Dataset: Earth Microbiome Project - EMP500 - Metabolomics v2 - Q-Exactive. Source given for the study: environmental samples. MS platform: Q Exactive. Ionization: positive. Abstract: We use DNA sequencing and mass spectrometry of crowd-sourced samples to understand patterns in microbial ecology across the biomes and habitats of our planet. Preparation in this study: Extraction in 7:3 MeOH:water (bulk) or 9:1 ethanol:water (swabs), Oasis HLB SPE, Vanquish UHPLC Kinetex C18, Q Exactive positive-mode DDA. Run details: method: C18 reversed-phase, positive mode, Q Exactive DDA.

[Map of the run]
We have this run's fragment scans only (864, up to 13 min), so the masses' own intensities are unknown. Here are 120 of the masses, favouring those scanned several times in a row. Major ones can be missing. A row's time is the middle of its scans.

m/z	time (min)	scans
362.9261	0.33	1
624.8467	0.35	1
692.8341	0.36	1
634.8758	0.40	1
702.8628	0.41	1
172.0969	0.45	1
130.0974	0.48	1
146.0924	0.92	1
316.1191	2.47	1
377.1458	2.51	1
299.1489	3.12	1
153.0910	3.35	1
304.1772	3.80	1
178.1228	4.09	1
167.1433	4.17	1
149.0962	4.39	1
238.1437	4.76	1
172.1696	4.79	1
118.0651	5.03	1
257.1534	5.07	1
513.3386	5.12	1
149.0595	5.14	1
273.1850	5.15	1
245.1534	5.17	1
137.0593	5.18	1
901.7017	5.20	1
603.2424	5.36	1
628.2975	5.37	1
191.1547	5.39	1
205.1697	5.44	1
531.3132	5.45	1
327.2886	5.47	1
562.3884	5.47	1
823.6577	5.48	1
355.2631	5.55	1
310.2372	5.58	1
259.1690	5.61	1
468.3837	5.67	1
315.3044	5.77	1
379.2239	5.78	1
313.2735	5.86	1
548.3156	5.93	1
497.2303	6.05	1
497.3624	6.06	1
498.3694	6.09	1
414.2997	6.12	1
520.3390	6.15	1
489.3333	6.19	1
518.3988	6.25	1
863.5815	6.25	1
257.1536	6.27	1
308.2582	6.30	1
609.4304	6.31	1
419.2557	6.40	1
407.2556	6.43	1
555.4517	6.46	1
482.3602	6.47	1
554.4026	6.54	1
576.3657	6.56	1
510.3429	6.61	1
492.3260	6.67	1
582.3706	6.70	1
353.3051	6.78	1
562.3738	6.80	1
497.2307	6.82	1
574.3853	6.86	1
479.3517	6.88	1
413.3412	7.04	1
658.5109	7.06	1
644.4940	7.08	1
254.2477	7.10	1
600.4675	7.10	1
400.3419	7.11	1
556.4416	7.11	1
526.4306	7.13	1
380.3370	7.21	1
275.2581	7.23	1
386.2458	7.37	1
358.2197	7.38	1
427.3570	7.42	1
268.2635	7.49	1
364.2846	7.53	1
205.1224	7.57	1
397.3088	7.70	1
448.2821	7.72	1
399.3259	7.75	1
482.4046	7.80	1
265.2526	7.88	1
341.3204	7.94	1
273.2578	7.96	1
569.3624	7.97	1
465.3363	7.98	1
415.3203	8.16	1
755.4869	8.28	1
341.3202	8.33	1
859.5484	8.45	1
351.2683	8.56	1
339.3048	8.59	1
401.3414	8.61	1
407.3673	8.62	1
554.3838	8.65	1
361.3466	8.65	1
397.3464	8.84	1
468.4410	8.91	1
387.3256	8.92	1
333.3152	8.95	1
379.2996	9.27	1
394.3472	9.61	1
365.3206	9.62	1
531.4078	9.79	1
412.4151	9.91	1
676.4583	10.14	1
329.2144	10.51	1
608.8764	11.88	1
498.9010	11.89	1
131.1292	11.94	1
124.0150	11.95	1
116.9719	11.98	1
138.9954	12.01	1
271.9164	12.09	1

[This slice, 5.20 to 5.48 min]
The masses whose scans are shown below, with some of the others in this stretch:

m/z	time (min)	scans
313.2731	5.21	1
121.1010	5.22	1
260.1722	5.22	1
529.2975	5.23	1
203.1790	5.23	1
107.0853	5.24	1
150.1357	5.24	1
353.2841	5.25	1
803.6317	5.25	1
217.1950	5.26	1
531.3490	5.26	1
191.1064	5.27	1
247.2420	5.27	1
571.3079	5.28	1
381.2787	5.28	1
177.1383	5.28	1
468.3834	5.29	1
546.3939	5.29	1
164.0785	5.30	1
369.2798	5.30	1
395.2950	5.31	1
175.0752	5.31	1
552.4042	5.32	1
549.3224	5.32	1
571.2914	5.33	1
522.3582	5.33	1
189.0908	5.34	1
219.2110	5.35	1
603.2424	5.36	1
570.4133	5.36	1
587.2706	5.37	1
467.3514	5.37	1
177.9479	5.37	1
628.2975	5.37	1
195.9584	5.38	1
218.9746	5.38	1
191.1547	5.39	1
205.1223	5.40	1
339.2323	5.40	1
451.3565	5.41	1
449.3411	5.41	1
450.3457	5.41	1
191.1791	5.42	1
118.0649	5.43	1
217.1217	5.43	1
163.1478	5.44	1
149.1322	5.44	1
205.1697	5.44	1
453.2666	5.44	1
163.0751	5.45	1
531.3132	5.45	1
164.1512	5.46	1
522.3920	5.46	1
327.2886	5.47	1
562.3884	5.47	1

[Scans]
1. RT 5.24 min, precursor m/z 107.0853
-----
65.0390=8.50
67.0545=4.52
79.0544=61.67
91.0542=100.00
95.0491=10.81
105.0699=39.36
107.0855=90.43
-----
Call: Ion formula C8H11+; adduct and structure open. Confidence 1.00.
Ranked candidates for C8H12O [M+H-H2O]+:
2,5-dimethylcyclohexa-2,4-dien-1-ol, CC1=CC=C(C)C(O)C1, p=7%
1,5-dimethylcyclohexa-2,4-dien-1-ol, CC1=CC=CC(C)(O)C1, p=6%
1,4-dimethylcyclohexa-2,4-dien-1-ol, CC1=CCC(C)(O)C=C1, p=5%
none of these, p=82%
Peak assignments:
65.0390 = C5H5+ loss of C3H6
67.0545 = C5H7+ loss of C3H4
79.0544 = C6H7+ loss of C2H4
91.0542 = C7H7+ loss of CH4
107.0855 = C8H11+ (precursor)

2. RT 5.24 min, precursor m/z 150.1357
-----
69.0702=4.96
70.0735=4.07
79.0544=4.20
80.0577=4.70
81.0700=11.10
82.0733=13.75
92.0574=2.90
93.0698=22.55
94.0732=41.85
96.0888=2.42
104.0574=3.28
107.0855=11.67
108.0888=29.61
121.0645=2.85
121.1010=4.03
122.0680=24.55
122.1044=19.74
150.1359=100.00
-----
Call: Ion formula C11H17+; adduct and structure open. The selected precursor is its M+1 isotope peak.

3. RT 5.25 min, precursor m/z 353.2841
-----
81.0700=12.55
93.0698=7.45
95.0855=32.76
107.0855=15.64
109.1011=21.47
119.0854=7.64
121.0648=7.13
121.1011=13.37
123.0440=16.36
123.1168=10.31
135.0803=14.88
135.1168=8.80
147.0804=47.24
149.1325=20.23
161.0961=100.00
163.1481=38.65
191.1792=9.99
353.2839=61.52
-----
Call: Ion formula C25H37O+; adduct and structure open. Confidence 0.92.
Peak assignments:
81.0700 = C6H9+
93.0698 = C7H9+
95.0855 = C7H11+
107.0855 = C8H11+
109.1011 = C8H13+
119.0854 = C9H11+
121.0648 = C8H9O+
135.0803 = C9H11O+
147.0804 = C10H11O+
161.0961 = C11H13O+ loss of C14H24
163.1481 = C12H19+ loss of C13H18O
191.1792 = C14H23+ loss of C11H14O
353.2839 = C25H37O+ (precursor)

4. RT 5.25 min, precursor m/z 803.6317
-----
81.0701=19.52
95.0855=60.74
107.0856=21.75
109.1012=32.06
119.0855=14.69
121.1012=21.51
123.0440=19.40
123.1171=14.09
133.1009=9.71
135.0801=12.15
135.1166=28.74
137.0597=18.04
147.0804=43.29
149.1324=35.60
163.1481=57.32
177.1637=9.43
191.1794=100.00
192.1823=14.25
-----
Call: Low-mass fragments fit 163.1481 C12H19+, 135.0801 C9H11O+, 133.1009 C10H13+, 123.0440 C7H7O2+, 119.0855 C9H11+, 109.1012 C8H13+, 107.0856 C8H11+, 95.0855 C7H11+, 81.0701 C6H9+. No formula scored well. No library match.

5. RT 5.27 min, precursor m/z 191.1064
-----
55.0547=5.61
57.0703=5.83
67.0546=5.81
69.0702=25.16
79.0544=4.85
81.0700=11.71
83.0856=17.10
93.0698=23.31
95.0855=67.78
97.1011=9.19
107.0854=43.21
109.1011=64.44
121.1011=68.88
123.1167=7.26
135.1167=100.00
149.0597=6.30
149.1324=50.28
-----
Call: Likely formula C12H14O2 ([M+H]+, ion C12H15O2+). Confidence 0.71.
Peak assignments:
55.0547 = C4H7+ loss of C8H8O2
57.0703 = C4H9+ loss of C8H6O2
67.0546 = C5H7+ loss of C7H8O2
69.0702 = C5H9+ loss of C7H6O2
79.0544 = C6H7+ loss of C6H8O2
81.0700 = C6H9+ loss of C6H6O2
83.0856 = C6H11+ loss of C6H4O2
93.0698 = C7H9+ loss of C5H6O2
95.0855 = C7H11+ loss of C5H4O2
107.0854 = C8H11+ loss of C4H4O2
109.1011 = C8H13+ loss of C4H2O2
149.0597 = C9H9O2+ loss of C3H6

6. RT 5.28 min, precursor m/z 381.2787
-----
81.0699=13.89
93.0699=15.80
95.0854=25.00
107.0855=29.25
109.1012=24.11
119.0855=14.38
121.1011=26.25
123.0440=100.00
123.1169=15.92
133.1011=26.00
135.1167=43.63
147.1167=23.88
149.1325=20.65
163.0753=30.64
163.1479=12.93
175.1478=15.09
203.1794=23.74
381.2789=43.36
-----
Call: Ion formula C26H37O2+; adduct and structure open. Confidence 0.92. Class: Prenol lipids.
Peak assignments:
81.0699 = C6H9+
93.0699 = C7H9+
95.0854 = C7H11+
107.0855 = C8H11+
109.1012 = C8H13+
119.0855 = C9H11+
123.0440 = C7H7O2+
133.1011 = C10H13+
147.1167 = C11H15+
163.0753 = C10H11O2+
163.1479 = C12H19+
175.1478 = C13H19+
203.1794 = C15H23+ loss of C11H14O2
381.2789 = C26H37O2+ (precursor)

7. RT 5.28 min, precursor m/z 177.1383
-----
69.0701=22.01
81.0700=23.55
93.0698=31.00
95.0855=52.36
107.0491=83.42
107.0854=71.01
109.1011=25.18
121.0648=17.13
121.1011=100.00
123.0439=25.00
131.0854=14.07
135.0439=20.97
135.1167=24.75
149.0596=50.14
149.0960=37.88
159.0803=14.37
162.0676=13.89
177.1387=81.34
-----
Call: Best ion formula, uncertain: C11H17N2+. Confidence 0.70.
Peak assignments:
69.0701 = C5H9+ loss of C6H8N2
81.0700 = C6H9+ loss of C5H8N2
93.0698 = C7H9+ loss of C4H8N2
95.0855 = C7H11+ loss of C4H6N2
107.0854 = C8H11+ loss of C3H6N2
109.1011 = C8H13+ loss of C3H4N2
131.0854 = C10H11+ loss of CH6N2
177.1387 = C11H17N2+ (precursor)

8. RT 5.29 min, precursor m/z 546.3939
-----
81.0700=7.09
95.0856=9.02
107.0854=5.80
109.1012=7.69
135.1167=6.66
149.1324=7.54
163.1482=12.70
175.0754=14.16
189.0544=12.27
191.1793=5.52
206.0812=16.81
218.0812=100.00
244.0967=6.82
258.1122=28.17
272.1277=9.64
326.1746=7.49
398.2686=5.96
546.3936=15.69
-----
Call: Ranked ion formulas (unconfirmed): C36H52NO3+, score 0.84. If C36H52NO3+: peaks explained: 398.2686 C25H36NO3+, 326.1746 C20H24NO3+, 272.1277 C16H18NO3+, 258.1122 C15H16NO3+, 244.0967 C14H14NO3+, 218.0812 C12H12NO3+, 206.0812 C11H12NO3+, 191.1793 C14H23+, 189.0544 C11H9O3+, 175.0754 C11H11O2+, 163.1482 C12H19+, 109.1012 C8H13+, 107.0854 C8H11+, 95.0856 C7H11+, 81.0700 C6H9+. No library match.

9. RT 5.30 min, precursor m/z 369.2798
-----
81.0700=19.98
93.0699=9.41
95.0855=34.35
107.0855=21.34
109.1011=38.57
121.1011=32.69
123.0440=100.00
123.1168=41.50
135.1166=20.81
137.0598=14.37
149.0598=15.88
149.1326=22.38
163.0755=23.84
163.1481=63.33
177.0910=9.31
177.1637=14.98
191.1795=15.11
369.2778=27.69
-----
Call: Level 3: related to the [M+H]+ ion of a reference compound, CC(C)=CCCC(C)=CCCC(C)=CCC=C(C)CCc1cc(O)ccc1O, with -CH2 (-14.0157 Da). That gives C25H36O2 ([M+H]+). Most simply one CH2 fewer (demethylated form or lower homolog), position undetermined. Treat the relationship as a lead only.
Peak assignments:
81.0700 = C6H9+
93.0699 = C7H9+
95.0855 = C7H11+
107.0855 = C8H11+
109.1011 = C8H13+
123.0440 = C7H7O2+
137.0598 = C8H9O2+
149.0598 = C9H9O2+
163.0755 = C10H11O2+
163.1481 = C12H19+
177.0910 = C11H13O2+ loss of C14H24
177.1637 = C13H21+ loss of C12H16O2
191.1795 = C14H23+ loss of C11H14O2
369.2778 = C25H37O2+ (precursor)

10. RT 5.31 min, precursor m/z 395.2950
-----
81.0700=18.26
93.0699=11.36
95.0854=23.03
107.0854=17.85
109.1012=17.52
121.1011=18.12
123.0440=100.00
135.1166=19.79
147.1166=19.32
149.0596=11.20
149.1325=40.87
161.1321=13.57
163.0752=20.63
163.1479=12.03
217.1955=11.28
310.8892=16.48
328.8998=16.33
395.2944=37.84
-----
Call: Best ion formula, uncertain: C27H39O2+. Confidence 0.58.
Peak assignments:
81.0700 = C6H9+
93.0699 = C7H9+
95.0854 = C7H11+
107.0854 = C8H11+
109.1012 = C8H13+
123.0440 = C7H7O2+
147.1166 = C11H15+
149.0596 = C9H9O2+
161.1321 = C12H17+
163.0752 = C10H11O2+
163.1479 = C12H19+
217.1955 = C16H25+ loss of C11H14O2
395.2944 = C27H39O2+ (precursor)

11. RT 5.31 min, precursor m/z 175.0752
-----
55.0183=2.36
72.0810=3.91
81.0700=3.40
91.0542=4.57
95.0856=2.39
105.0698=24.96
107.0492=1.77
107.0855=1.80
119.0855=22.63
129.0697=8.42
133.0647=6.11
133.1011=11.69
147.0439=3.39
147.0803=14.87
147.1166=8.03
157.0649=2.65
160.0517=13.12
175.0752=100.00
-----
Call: Ion formula C11H11O2+; adduct and structure open. Confidence 1.00.
Peak assignments:
55.0183 = C3H3O+ loss of C8H8O
91.0542 = C7H7+ loss of C4H4O2
105.0698 = C8H9+ loss of C3H2O2
107.0492 = C7H7O+ loss of C4H4O
119.0855 = C9H11+ loss of C2O2
129.0697 = C10H9+ loss of CH2O2
133.0647 = C9H9O+ loss of C2H2O
147.0439 = C9H7O2+ loss of C2H4
147.0803 = C10H11O+ loss of CO
157.0649 = C11H9O+ loss of H2O
160.0517 = C10H8O2+•
175.0752 = C11H11O2+ (precursor)

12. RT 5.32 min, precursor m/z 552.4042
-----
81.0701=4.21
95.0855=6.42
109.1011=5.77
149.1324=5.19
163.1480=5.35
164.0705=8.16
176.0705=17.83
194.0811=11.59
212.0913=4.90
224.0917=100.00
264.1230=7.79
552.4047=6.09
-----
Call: Best ion formula, uncertain: C35H54NO4+. Confidence 0.70.
Peak assignments:
81.0701 = C6H9+
95.0855 = C7H11+
109.1011 = C8H13+
163.1480 = C12H19+
164.0705 = C9H10NO2+
176.0705 = C10H10NO2+
194.0811 = C10H12NO3+
212.0913 = C10H14NO4+
224.0917 = C11H14NO4+
264.1230 = C14H18NO4+
552.4047 = C35H54NO4+ (precursor)

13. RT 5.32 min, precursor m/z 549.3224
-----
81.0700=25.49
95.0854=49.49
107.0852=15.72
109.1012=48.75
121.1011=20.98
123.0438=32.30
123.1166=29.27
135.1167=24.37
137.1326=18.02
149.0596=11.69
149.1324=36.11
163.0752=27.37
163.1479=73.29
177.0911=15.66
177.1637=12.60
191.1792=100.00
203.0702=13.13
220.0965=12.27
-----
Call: Likely formula C31H48O6S ([M+H]+, ion C31H49O6S+). Confidence 0.92. Class: Prenol lipids.
Peak assignments:
81.0700 = C6H9+
95.0854 = C7H11+
107.0852 = C8H11+
109.1012 = C8H13+
123.0438 = C7H7O2+
137.1326 = C10H17+
149.0596 = C9H9O2+
163.0752 = C10H11O2+
163.1479 = C12H19+
177.0911 = C11H13O2+
177.1637 = C13H21+
191.1792 = C14H23+
203.0702 = C12H11O3+

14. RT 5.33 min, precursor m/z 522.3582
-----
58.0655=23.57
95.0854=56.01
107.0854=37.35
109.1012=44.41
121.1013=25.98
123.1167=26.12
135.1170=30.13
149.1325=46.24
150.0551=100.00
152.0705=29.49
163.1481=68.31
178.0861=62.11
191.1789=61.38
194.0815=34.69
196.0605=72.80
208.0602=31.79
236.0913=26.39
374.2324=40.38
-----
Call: Ranked ion formulas (unconfirmed): C33H48NO4+, score 0.79. If C33H48NO4+: assigned ions: 374.2324 C22H32NO4+, 236.0913 C12H14NO4+, 208.0602 C10H10NO4+, 196.0605 C9H10NO4+, 194.0815 C10H12NO3+, 191.1789 C14H23+, 178.0861 C10H12NO2+, 163.1481 C12H19+, 152.0705 C8H10NO2+, 150.0551 C8H8NO2+, 109.1012 C8H13+, 107.0854 C8H11+, 95.0854 C7H11+, 58.0655 C3H8N+. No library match.

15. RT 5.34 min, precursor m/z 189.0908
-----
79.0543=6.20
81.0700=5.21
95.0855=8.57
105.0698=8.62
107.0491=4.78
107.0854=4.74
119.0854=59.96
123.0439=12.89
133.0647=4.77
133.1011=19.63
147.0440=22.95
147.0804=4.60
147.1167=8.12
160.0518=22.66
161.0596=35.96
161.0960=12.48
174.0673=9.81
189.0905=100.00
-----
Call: Best ion formula, uncertain: C12H13O2+. Confidence 0.70.
Peak assignments:
79.0543 = C6H7+ loss of C6H6O2
81.0700 = C6H9+ loss of C6H4O2
105.0698 = C8H9+ loss of C4H4O2
107.0491 = C7H7O+ loss of C5H6O
107.0854 = C8H11+ loss of C4H2O2
119.0854 = C9H11+ loss of C3H2O2
123.0439 = C7H7O2+ loss of C5H6
133.0647 = C9H9O+ loss of C3H4O
133.1011 = C10H13+ loss of C2O2
147.0440 = C9H7O2+ loss of C3H6
147.0804 = C10H11O+ loss of C2H2O
160.0518 = C10H8O2+•
161.0596 = C10H9O2+ loss of C2H4
161.0960 = C11H13O+ loss of CO
174.0673 = C11H10O2+•
189.0905 = C12H13O2+ (precursor)

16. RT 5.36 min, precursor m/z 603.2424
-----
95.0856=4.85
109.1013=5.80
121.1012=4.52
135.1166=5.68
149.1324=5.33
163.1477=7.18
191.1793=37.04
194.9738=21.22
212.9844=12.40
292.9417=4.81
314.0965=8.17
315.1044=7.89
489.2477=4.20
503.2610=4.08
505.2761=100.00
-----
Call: Low-mass fragments fit 163.1477 C12H19+, 109.1013 C8H13+. No formula scored well. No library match.

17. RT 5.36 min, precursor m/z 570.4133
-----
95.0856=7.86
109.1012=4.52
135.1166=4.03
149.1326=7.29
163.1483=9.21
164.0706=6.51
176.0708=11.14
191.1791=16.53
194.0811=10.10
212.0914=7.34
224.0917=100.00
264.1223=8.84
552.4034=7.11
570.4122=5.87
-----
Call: Ranked ion formulas (unconfirmed): C35H56NO5+, score 0.60; C28H61NO8P+, score 0.23. If C35H56NO5+: fragments: 552.4034 C35H54NO4+, 264.1223 C14H18NO4+, 224.0917 C11H14NO4+, 212.0914 C10H14NO4+, 194.0811 C10H12NO3+, 191.1791 C14H23+, 176.0708 C10H10NO2+, 164.0706 C9H10NO2+, 163.1483 C12H19+, 109.1012 C8H13+, 95.0856 C7H11+. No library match.

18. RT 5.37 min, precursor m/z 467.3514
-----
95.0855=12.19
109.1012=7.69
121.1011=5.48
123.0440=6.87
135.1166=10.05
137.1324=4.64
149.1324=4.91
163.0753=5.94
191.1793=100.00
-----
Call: Ion formula C31H47O3+; adduct and structure open. Confidence 1.00. Class: Prenol lipids.
Peak assignments:
95.0855 = C7H11+
109.1012 = C8H13+
123.0440 = C7H7O2+
137.1324 = C10H17+
163.0753 = C10H11O2+
191.1793 = C14H23+

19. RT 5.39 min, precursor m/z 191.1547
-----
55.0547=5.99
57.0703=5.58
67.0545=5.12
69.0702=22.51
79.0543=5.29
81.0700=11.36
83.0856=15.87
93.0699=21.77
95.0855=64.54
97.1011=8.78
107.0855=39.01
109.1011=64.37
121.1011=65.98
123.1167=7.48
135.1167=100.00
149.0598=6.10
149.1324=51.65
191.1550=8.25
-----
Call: Ion formula C12H19N2+; adduct and structure open. Confidence 0.99.
Peak assignments:
55.0547 = C4H7+ loss of C8H12N2
57.0703 = C4H9+ loss of C8H10N2
67.0545 = C5H7+ loss of C7H12N2
69.0702 = C5H9+ loss of C7H10N2
79.0543 = C6H7+ loss of C6H12N2
81.0700 = C6H9+ loss of C6H10N2
83.0856 = C6H11+ loss of C6H8N2
93.0699 = C7H9+ loss of C5H10N2
95.0855 = C7H11+ loss of C5H8N2
97.1011 = C7H13+ loss of C5H6N2
107.0855 = C8H11+ loss of C4H8N2
109.1011 = C8H13+ loss of C4H6N2
191.1550 = C12H19N2+ (precursor)

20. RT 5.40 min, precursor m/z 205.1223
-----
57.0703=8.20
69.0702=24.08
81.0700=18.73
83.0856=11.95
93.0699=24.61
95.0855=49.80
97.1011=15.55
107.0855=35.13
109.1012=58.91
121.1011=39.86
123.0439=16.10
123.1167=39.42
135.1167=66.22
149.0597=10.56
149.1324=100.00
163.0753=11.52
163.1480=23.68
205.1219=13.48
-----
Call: Ion formula C13H17O2+; adduct and structure open. Confidence 0.99.
Peak assignments:
57.0703 = C4H9+ loss of C9H8O2
69.0702 = C5H9+ loss of C8H8O2
81.0700 = C6H9+ loss of C7H8O2
83.0856 = C6H11+ loss of C7H6O2
93.0699 = C7H9+ loss of C6H8O2
95.0855 = C7H11+ loss of C6H6O2
97.1011 = C7H13+ loss of C6H4O2
107.0855 = C8H11+ loss of C5H6O2
109.1012 = C8H13+ loss of C5H4O2
123.0439 = C7H7O2+ loss of C6H10
149.0597 = C9H9O2+ loss of C4H8
163.0753 = C10H11O2+ loss of C3H6
205.1219 = C13H17O2+ (precursor)

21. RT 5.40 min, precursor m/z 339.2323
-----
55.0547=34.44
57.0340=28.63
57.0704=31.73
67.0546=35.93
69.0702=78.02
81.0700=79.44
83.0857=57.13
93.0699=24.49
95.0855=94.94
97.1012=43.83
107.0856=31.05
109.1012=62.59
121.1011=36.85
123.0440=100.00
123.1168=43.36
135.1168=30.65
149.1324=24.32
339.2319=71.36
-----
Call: Best ion formula, uncertain: C23H31O2+. Confidence 0.78.
Peak assignments:
55.0547 = C4H7+
57.0340 = C3H5O+
57.0704 = C4H9+
67.0546 = C5H7+
69.0702 = C5H9+
81.0700 = C6H9+
83.0857 = C6H11+
93.0699 = C7H9+
95.0855 = C7H11+
97.1012 = C7H13+
107.0856 = C8H11+
109.1012 = C8H13+
123.0440 = C7H7O2+
339.2319 = C23H31O2+ (precursor)

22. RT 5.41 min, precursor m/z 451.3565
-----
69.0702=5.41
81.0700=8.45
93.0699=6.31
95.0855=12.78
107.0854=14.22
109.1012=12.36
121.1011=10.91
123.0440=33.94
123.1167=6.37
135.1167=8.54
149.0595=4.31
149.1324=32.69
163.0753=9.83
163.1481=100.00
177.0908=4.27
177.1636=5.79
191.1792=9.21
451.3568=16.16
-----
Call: Ion formula C31H47O2+; adduct and structure open. Confidence 0.99.
Ranked candidates:
CC(C)=CCCC(C)=CCCC(C)=CCCC(C)=CCCC(C)(O)CCc1cccc(O)c1O as [M+H-H2O]+, p=5%
coscinoquinol, (rel)-, CC(=CCc1cc(O)ccc1O)CCCC(C)=CCC1C(C)=CCC2C(C)(C)CCCC12C as [M+H]+, p=5%
CC(=CCc1cc(O)ccc1O)CCCC(C)C(O)CC1C(C)=CCC2C(C)(C)CCCC12C as [M+H-H2O]+, p=5%
CC(C)=CCCC(C)=CCCC(C)=CCCC(C)=CCCC1(C)CCc2cc(O)ccc2O1 as [M+H]+, p=4%
none of these, p=81%
Peak assignments:
69.0702 = C5H9+
81.0700 = C6H9+
93.0699 = C7H9+
95.0855 = C7H11+
107.0854 = C8H11+
109.1012 = C8H13+
123.0440 = C7H7O2+
149.0595 = C9H9O2+
163.0753 = C10H11O2+
163.1481 = C12H19+
177.0908 = C11H13O2+
177.1636 = C13H21+
191.1792 = C14H23+
451.3568 = C31H47O2+ (precursor)

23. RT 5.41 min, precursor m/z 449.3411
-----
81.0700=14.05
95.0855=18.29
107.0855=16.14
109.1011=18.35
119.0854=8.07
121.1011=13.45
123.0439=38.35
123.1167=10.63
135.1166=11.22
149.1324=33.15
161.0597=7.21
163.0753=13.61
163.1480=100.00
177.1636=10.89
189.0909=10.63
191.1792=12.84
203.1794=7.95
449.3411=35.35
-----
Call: Best ion formula, uncertain: C31H45O2+. Confidence 0.89. Class: Prenol lipids.
Peak assignments:
81.0700 = C6H9+
95.0855 = C7H11+
107.0855 = C8H11+
109.1011 = C8H13+
119.0854 = C9H11+
123.0439 = C7H7O2+
161.0597 = C10H9O2+
163.0753 = C10H11O2+
163.1480 = C12H19+
177.1636 = C13H21+
189.0909 = C12H13O2+
191.1792 = C14H23+
203.1794 = C15H23+
449.3411 = C31H45O2+ (precursor)

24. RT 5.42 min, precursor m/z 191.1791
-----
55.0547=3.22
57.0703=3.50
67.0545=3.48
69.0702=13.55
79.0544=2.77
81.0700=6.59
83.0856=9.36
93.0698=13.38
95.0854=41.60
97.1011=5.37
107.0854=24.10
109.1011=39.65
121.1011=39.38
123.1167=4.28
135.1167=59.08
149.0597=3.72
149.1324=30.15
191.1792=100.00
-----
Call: Ion formula C14H23+; adduct and structure open. Confidence 1.00.
Peak assignments:
55.0547 = C4H7+ loss of C10H16
57.0703 = C4H9+ loss of C10H14
67.0545 = C5H7+ loss of C9H16
69.0702 = C5H9+ loss of C9H14
79.0544 = C6H7+ loss of C8H16
81.0700 = C6H9+ loss of C8H14
83.0856 = C6H11+ loss of C8H12
93.0698 = C7H9+ loss of C7H14
95.0854 = C7H11+ loss of C7H12
97.1011 = C7H13+ loss of C7H10
107.0854 = C8H11+ loss of C6H12
109.1011 = C8H13+ loss of C6H10
191.1792 = C14H23+ (precursor)

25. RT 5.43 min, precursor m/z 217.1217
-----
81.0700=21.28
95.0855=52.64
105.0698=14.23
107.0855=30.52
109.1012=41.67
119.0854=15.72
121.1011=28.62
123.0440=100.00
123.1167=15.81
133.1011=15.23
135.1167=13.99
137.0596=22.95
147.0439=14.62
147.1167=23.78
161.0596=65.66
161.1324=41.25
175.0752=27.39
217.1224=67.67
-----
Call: Ion formula C14H17O2+; adduct and structure open. Confidence 0.98.
Peak assignments:
81.0700 = C6H9+ loss of C8H8O2
95.0855 = C7H11+ loss of C7H6O2
105.0698 = C8H9+ loss of C6H8O2
107.0855 = C8H11+ loss of C6H6O2
109.1012 = C8H13+ loss of C6H4O2
119.0854 = C9H11+ loss of C5H6O2
123.0440 = C7H7O2+ loss of C7H10
133.1011 = C10H13+ loss of C4H4O2
137.0596 = C8H9O2+ loss of C6H8
147.0439 = C9H7O2+ loss of C5H10
147.1167 = C11H15+ loss of C3H2O2
161.0596 = C10H9O2+ loss of C4H8
161.1324 = C12H17+ loss of C2O2
175.0752 = C11H11O2+ loss of C3H6
217.1224 = C14H17O2+ (precursor)

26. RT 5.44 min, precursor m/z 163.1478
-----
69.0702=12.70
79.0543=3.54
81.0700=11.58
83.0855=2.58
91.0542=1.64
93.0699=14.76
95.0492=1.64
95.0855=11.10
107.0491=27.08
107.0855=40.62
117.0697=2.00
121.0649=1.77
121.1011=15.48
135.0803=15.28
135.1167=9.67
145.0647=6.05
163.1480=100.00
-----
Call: Ion formula C12H19+; adduct and structure open. Confidence 1.00.
Peak assignments:
69.0702 = C5H9+ loss of C7H10
79.0543 = C6H7+ loss of C6H12
81.0700 = C6H9+ loss of C6H10
83.0855 = C6H11+ loss of C6H8
91.0542 = C7H7+ loss of C5H12
93.0699 = C7H9+ loss of C5H10
95.0855 = C7H11+ loss of C5H8
107.0855 = C8H11+ loss of C4H8
163.1480 = C12H19+ (precursor)

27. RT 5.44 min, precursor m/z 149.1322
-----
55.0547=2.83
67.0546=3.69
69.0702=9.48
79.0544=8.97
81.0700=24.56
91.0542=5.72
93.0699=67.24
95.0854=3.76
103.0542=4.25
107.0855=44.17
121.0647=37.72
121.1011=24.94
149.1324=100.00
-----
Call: Ion formula C11H17+; adduct and structure open. Confidence 1.00.
Peak assignments:
55.0547 = C4H7+ loss of C7H10
67.0546 = C5H7+ loss of C6H10
69.0702 = C5H9+ loss of C6H8
79.0544 = C6H7+ loss of C5H10
81.0700 = C6H9+ loss of C5H8
91.0542 = C7H7+ loss of C4H10
93.0699 = C7H9+ loss of C4H8
95.0854 = C7H11+ loss of C4H6
107.0855 = C8H11+ loss of C3H6

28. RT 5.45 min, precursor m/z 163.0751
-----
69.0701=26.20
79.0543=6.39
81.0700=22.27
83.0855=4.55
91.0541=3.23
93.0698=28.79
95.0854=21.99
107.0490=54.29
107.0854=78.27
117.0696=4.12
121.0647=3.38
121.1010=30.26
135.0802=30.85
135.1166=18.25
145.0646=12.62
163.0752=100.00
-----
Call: Ion formula C10H11O2+; adduct and structure open. Possibly formed in the source. Confidence 1.00.
Peak assignments:
79.0543 = C6H7+ loss of C4H4O2
81.0700 = C6H9+ loss of C4H2O2
91.0541 = C7H7+ loss of C3H4O2
93.0698 = C7H9+ loss of C3H2O2
107.0490 = C7H7O+ loss of C3H4O
107.0854 = C8H11+ loss of C2O2
117.0696 = C9H9+ loss of CH2O2
121.0647 = C8H9O+ loss of C2H2O
135.0802 = C9H11O+ loss of CO
145.0646 = C10H9O+ loss of H2O
163.0752 = C10H11O2+ (precursor)

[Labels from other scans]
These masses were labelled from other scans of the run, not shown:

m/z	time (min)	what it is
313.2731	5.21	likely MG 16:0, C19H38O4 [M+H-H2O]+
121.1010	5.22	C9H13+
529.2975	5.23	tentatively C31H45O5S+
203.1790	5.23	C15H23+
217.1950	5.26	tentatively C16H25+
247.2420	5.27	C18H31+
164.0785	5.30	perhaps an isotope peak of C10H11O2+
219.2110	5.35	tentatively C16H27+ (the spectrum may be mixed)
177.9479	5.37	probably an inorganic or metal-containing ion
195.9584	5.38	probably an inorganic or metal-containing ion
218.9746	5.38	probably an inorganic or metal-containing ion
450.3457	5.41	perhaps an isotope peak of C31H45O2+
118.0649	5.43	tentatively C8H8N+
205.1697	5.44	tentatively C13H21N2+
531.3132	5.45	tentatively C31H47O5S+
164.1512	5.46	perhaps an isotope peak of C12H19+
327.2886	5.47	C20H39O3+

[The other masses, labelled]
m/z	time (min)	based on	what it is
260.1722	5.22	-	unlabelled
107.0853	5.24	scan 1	C8H11+
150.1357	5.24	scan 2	perhaps an isotope peak of C11H17+
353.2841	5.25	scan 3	C25H37O+
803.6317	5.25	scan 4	unlabelled
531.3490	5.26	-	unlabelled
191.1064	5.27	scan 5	probably C12H14O2 [M+H]+
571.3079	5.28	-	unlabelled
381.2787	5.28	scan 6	C26H37O2+
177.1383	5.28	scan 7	tentatively C11H17N2+
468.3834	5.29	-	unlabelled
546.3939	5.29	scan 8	unlabelled
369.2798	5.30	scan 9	probably C25H36O2 [M+H]+
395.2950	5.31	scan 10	tentatively C27H39O2+
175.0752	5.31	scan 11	C11H11O2+
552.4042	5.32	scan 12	tentatively C35H54NO4+
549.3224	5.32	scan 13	probably C31H48O6S [M+H]+
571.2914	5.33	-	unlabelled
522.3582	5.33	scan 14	unlabelled
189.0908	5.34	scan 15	tentatively C12H13O2+
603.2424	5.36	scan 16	unlabelled
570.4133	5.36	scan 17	unlabelled
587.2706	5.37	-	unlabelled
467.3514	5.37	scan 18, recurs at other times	C31H47O3+ (perhaps background, or a peak's tail)
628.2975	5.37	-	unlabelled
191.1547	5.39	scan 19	C12H19N2+
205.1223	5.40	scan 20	C13H17O2+
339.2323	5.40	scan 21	tentatively C23H31O2+
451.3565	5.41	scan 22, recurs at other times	C31H47O2+ (perhaps background, or a peak's tail)
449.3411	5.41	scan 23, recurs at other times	tentatively C31H45O2+ (perhaps background, or a peak's tail)
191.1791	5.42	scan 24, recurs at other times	C14H23+ (perhaps background, or a peak's tail)
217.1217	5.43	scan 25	C14H17O2+
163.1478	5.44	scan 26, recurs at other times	C12H19+ (perhaps background, or a peak's tail)
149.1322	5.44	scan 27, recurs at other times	C11H17+ (perhaps background, or a peak's tail)
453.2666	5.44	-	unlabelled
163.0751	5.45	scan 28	C10H11O2+
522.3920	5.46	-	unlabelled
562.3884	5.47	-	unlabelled